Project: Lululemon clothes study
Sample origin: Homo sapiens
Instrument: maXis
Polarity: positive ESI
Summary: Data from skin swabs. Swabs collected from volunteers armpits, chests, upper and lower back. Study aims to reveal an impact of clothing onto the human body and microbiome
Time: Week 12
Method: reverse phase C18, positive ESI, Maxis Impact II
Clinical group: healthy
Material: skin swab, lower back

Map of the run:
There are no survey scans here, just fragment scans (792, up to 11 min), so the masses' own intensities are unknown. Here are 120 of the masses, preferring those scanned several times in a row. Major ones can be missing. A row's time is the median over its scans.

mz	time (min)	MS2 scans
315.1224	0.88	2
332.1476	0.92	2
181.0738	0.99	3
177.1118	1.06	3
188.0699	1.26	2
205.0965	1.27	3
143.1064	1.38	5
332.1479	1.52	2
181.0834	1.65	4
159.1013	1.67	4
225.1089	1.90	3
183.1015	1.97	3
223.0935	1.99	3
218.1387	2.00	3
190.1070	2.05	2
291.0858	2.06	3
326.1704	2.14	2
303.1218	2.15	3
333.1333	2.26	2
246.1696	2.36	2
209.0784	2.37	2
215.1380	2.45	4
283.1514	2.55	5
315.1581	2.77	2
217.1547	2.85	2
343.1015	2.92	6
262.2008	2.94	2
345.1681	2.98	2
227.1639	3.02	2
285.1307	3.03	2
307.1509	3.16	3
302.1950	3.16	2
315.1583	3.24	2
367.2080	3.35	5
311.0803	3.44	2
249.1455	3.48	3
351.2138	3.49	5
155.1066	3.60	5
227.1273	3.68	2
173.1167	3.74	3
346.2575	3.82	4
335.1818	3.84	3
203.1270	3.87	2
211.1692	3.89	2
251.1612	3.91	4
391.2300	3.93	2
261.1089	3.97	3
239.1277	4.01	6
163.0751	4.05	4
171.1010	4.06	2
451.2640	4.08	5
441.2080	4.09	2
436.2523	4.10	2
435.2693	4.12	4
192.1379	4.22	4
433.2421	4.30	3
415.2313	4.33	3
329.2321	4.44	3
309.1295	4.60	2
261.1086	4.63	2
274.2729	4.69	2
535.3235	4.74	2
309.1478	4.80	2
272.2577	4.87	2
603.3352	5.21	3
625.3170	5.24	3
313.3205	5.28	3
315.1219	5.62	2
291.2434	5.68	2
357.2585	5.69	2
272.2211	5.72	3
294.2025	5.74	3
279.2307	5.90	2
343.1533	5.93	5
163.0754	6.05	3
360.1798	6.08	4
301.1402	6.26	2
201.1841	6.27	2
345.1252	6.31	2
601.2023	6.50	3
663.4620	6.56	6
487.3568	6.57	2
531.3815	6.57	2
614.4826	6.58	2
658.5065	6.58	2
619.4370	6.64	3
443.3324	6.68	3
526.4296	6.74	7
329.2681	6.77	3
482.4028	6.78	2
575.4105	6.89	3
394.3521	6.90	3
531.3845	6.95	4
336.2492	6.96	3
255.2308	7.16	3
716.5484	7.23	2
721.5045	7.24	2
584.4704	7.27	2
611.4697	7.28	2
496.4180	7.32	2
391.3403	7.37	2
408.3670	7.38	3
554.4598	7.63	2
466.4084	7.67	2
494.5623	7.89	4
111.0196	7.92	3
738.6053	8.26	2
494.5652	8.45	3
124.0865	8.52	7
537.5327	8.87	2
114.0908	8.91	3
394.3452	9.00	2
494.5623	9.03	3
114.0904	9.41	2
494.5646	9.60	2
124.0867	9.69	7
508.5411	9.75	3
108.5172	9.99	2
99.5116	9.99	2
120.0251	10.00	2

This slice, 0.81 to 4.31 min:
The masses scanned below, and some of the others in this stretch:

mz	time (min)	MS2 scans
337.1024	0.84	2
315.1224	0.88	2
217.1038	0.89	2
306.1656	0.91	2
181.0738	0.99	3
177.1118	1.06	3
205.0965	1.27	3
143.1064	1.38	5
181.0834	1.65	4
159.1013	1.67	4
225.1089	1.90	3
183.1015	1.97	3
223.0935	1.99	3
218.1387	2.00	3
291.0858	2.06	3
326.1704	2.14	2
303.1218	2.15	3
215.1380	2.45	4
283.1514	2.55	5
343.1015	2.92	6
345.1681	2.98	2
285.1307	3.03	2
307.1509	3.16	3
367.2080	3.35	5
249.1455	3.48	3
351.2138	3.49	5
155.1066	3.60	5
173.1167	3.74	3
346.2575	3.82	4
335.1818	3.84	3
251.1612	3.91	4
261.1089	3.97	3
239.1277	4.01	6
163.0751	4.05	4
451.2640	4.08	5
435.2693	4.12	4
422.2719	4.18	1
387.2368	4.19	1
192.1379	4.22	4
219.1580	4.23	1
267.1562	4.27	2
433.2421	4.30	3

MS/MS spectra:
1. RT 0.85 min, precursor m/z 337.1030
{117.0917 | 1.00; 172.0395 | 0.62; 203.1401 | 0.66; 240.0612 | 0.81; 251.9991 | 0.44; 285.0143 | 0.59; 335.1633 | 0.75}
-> Ion formula C18H18NaO5+; adduct and structure open. This ion alone may not settle the call.

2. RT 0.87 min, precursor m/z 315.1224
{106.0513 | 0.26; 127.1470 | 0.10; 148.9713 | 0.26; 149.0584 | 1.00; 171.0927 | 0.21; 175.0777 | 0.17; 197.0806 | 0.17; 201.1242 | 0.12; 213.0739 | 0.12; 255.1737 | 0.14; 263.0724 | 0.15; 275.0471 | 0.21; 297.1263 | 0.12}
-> Tentative composition C18H19O5+. This scan alone may not settle the call.

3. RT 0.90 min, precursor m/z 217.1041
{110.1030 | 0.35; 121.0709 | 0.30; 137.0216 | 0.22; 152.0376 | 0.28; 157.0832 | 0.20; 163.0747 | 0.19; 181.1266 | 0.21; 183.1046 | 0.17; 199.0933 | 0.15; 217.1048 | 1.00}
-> Losses from the precursor: H2O to 199.0933, C2H4O2 to 157.0832. Tentative composition C10H17O5+. This scan alone may not settle the call.

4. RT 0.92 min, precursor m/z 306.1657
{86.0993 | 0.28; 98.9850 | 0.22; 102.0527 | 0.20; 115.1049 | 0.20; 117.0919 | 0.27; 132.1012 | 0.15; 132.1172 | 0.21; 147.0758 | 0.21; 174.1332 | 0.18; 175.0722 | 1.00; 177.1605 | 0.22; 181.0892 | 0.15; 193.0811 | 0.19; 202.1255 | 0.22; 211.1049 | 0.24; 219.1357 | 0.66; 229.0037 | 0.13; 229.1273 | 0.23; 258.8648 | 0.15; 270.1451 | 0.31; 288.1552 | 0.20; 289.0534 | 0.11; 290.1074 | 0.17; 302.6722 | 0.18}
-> Losses from the precursor: H2O to 288.1552, 2 H2O to 270.1451. Tentative composition C12H24N3O6+. This scan alone may not settle the call.
Chance of each structure for C12H23N3O6 [M+H]+:
- Leu-Ser-Ser, CC(C)CC(N)C(=O)NC(CO)C(=O)NC(CO)C(=O)O: 0.13
- Ser-Ser-Ile, CCC(C)C(NC(=O)C(CO)NC(=O)C(N)CO)C(=O)O: 0.10
- Ser-Ser-Leu, CC(C)CC(NC(=O)C(CO)NC(=O)C(N)CO)C(=O)O: 0.10
- Ser-Leu-Ser, CC(C)CC(NC(=O)C(N)CO)C(=O)NC(CO)C(=O)O: 0.03
- none of these: 0.64

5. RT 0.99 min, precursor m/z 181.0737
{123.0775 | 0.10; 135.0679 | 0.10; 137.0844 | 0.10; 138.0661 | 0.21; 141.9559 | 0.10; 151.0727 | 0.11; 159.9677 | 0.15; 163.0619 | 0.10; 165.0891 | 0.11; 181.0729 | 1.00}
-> Losses from the precursor: H2O to 163.0619, CO2 to 137.0844, CH2O2 to 135.0679. [M+H]+ of C7H8N4O2; best candidate, uncertain: Theobromine, Cn1cnc2c1c(=O)[nH]c(=O)n2C.

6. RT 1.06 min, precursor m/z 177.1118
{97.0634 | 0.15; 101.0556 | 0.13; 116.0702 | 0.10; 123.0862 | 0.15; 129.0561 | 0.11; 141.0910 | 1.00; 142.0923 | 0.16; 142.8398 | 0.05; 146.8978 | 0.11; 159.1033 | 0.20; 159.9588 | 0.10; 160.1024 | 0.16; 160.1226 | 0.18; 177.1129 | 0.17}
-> Losses from the precursor: 2 H2O to 141.0910. C8H17O4+; most likely C8H16O4 as [M+H]+. No structure assigned.

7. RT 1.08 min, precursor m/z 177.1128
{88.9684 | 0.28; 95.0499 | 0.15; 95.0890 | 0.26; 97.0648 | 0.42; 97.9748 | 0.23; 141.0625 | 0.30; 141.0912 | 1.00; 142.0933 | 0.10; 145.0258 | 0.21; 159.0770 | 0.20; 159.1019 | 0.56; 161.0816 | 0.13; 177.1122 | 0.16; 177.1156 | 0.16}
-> Losses from the precursor: H2O to 159.1019, 2 H2O to 141.0912. C8H17O4+; most likely C8H16O4 as [M+H]+. No structure assigned.
Chance of each structure for C8H16O4 [M+H]+:
- 2,3,5,6-tetramethyl-1,4-dioxane-2,5-diol, CC1OC(C)(O)C(C)OC1(C)O: 0.14
- 6,8-Dihydroxyoctanoic acid, O=C(O)CCCCC(O)CCO: 0.04
- none of these: 0.82

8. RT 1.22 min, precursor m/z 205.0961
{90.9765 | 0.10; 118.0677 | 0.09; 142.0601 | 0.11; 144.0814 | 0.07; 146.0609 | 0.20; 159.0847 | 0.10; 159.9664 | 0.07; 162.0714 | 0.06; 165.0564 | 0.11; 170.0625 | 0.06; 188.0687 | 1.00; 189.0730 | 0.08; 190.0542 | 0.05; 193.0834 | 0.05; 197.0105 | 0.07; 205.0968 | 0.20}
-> Losses from the precursor: NH3 to 188.0687. Likely Tryptophan, NC(Cc1c[nH]c2ccccc12)C(=O)O (C11H12N2O2, [M+H]+). Likely class: Indoles and derivatives. This scan alone may not settle the call.
Chance of each structure for C11H12N2O2 [M+H]+:
- Tryptophan, NC(Cc1c[nH]c2ccccc12)C(=O)O: 0.87
- none of these: 0.13

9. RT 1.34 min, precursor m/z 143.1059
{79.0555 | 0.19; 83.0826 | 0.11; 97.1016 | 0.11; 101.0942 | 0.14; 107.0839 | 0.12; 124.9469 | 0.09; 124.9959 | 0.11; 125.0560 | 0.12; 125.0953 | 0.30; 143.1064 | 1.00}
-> C8H15O2+; most likely C8H14O2 as [M+H]+. No structure assigned.

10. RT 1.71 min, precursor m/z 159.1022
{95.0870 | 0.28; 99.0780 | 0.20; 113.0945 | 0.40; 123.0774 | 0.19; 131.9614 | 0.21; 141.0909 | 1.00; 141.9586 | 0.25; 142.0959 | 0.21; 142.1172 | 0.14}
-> Assigned ions: 141.0909 C8H13O2+, 113.0945 C7H13O+, 95.0870 C7H11+. C8H15O3+; most likely C8H14O3 as [M+H]+. No structure assigned.
Chance of each structure for C8H14O3 [M+H]+:
- 5-Oxooctanoic acid, CCCC(=O)CCCC(=O)O: 0.18
- 6-(hydroxymethyl)-3,3-dimethyloxan-2-one, CC1(C)CCC(CO)OC1=O: 0.04
- 3a-ethyl-3,4,5,6a-tetrahydro-2H-furo[2,3-b]furan-4-ol, CCC12CCOC1OCC2O: 0.04
- none of these: 0.74

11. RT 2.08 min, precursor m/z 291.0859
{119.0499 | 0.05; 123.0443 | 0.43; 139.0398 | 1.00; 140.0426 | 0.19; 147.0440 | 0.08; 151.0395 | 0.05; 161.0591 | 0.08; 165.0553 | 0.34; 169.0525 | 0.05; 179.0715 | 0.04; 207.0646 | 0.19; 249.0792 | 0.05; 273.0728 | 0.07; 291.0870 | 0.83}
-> [M+H]+ of C15H14O6. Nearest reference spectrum epicatechin, Oc1cc(O)c2c(c1)OC(c1ccc(O)c(O)c1)C(O)C2; the fit is partial, so an isomer is as likely. Could also be 3`,4,4`,5,7-Pentahydroxyflavan (Oc1cc(O)c2c(c1)OC(c1ccc(O)c(O)c1)CC2O). Class: Phenylpropanoids and polyketides / Flavonoids.

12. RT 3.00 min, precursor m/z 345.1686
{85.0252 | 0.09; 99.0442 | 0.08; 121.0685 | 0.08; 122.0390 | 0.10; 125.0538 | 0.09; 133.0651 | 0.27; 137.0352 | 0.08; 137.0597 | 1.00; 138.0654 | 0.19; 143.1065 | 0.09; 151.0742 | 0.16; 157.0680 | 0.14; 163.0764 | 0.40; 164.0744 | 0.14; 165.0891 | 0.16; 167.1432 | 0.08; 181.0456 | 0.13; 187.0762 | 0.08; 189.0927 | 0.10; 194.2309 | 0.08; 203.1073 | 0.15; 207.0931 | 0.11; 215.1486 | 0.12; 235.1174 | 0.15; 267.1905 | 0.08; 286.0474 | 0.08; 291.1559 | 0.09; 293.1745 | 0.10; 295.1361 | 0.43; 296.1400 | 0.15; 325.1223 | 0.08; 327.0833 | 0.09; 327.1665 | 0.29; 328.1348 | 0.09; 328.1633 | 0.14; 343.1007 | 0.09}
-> Ion formula C20H25O5+; adduct and structure open.
Chance of each structure:
- Secoisolariciresinol, COc1cc(CC(CO)C(CO)Cc2ccc(O)c(OC)c2)ccc1O as [M+H-H2O]+: 0.25
- 3,4-Divanillyltetrahydrofuran, COc1cc(CC2COCC2Cc2ccc(O)c(OC)c2)ccc1O as [M+H]+: 0.08
- none of these: 0.67

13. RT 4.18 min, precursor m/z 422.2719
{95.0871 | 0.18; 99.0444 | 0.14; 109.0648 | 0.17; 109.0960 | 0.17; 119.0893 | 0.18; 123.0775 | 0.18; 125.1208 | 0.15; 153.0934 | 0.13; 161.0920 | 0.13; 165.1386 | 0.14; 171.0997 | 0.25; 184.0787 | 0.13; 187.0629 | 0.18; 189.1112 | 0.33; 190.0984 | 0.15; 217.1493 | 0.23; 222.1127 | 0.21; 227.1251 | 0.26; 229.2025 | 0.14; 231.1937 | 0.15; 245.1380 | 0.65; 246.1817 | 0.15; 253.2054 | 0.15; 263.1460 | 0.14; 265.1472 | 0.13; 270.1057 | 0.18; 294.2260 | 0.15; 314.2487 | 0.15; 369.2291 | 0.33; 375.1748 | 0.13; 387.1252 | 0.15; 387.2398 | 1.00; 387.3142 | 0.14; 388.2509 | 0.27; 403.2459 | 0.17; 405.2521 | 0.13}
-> Tentative composition C21H38F2NO5+. This scan alone may not settle the call.

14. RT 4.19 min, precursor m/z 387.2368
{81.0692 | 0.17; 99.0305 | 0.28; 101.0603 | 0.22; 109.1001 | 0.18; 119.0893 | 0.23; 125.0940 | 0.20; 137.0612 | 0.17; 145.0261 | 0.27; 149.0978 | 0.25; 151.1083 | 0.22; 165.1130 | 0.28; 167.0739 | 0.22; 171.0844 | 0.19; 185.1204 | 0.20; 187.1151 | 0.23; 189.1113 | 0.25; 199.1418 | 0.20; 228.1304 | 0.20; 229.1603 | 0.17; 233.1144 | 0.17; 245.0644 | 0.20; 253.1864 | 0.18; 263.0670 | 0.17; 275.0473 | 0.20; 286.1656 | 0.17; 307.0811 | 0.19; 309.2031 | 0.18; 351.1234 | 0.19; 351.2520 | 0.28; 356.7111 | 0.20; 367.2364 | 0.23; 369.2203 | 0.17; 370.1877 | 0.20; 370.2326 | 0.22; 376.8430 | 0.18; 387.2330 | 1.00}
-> Ion formula C20H35O7+; adduct and structure open. This ion alone may not settle the call. Much of the strong signal is not assigned to this ion.

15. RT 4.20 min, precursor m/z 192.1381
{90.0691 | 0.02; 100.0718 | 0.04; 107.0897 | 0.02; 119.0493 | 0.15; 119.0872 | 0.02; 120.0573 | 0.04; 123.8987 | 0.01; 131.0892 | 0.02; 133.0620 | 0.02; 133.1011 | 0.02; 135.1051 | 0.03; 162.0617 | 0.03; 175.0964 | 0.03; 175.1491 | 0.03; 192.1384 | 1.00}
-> [M+H]+ of C12H17NO; a weak lead is DEET, CCN(CC)C(=O)c1cccc(C)c1 or something close to it. Likely class: Benzene and substituted derivatives.
Chance of each structure for C12H17NO [M+H]+:
- DEET, CCN(CC)C(=O)c1cccc(C)c1: 0.43
- none of these: 0.57

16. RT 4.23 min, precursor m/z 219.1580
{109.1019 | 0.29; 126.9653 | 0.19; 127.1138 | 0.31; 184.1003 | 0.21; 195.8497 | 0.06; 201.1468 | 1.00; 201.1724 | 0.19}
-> Losses from the precursor: H2O to 201.1468. A weak lead: MG 8:0, C11H22O4, [M+H]+. This scan alone may not settle the call.

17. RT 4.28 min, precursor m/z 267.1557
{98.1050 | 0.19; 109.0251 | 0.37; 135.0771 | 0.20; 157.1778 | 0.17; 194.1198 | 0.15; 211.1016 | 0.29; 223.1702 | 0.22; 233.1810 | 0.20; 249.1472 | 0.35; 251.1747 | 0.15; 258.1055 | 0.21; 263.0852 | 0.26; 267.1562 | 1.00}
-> Losses from the precursor: H2O to 249.1472. Tentative composition C15H23O4+. This scan alone may not settle the call.

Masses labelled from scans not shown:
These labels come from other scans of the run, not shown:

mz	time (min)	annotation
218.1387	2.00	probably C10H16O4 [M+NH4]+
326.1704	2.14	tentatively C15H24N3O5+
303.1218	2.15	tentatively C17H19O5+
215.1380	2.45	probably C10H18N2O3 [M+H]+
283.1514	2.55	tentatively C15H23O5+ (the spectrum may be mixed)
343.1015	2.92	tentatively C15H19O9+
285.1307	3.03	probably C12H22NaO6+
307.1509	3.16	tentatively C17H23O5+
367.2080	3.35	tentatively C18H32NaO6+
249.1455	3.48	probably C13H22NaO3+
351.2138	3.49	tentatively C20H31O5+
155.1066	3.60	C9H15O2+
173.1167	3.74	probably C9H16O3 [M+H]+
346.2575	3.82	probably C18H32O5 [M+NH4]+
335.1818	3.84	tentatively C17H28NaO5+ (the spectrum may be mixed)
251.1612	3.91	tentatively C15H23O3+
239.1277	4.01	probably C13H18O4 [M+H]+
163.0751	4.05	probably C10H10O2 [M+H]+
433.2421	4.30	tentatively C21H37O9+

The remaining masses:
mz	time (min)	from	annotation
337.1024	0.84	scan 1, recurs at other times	probably C18H18NaO5+ (perhaps background, or a peak's tail)
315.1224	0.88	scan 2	tentatively C18H19O5+
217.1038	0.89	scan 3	tentatively C10H17O5+
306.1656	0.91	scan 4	tentatively C12H24N3O6+
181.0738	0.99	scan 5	tentatively Theobromine, C7H8N4O2 [M+H]+
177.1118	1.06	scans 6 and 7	probably C8H16O4 [M+H]+
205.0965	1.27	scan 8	likely Tryptophan, C11H12N2O2 [M+H]+
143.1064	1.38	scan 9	probably C8H14O2 [M+H]+
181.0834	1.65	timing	probably [M+Na]+ of the molecule that gives 159.1013 (C8H14O3)
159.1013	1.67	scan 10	probably C8H14O3 [M+H]+
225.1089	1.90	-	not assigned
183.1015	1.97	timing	probably [M+H-H2O]+ of the molecule that gives 218.1387 (C10H16O4)
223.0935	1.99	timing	probably [M+Na]+ of the molecule that gives 218.1387 (C10H16O4)
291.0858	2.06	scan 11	tentatively epicatechin or an isomer, C15H14O6 [M+H]+
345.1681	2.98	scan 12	C20H25O5+
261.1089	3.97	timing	probably [M+Na]+ of the molecule that gives 239.1277 (C13H18O4)
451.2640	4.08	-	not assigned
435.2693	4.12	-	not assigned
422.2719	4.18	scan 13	tentatively C21H38F2NO5+
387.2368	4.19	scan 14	probably C20H35O7+ (the spectrum may be mixed)
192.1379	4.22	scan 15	tentatively DEET or an isomer, C12H17NO [M+H]+
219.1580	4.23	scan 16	tentatively MG 8:0, C11H22O4 [M+H]+
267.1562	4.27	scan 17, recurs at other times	tentatively C15H23O4+ (perhaps background, or a peak's tail)

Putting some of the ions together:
- At 1.67 min, 2 masses probably come from one molecule, C8H14O3: 159.1013 [M+H]+ and 181.0834 [M+Na]+.
- At 2.00 min, 3 masses probably come from one molecule, C10H16O4: 218.1387 [M+NH4]+, 223.0935 [M+Na]+ and 183.1015 [M+H-H2O]+.
- At 4.01 min, 2 masses probably come from one molecule, C13H18O4: 239.1277 [M+H]+ and 261.1089 [M+Na]+.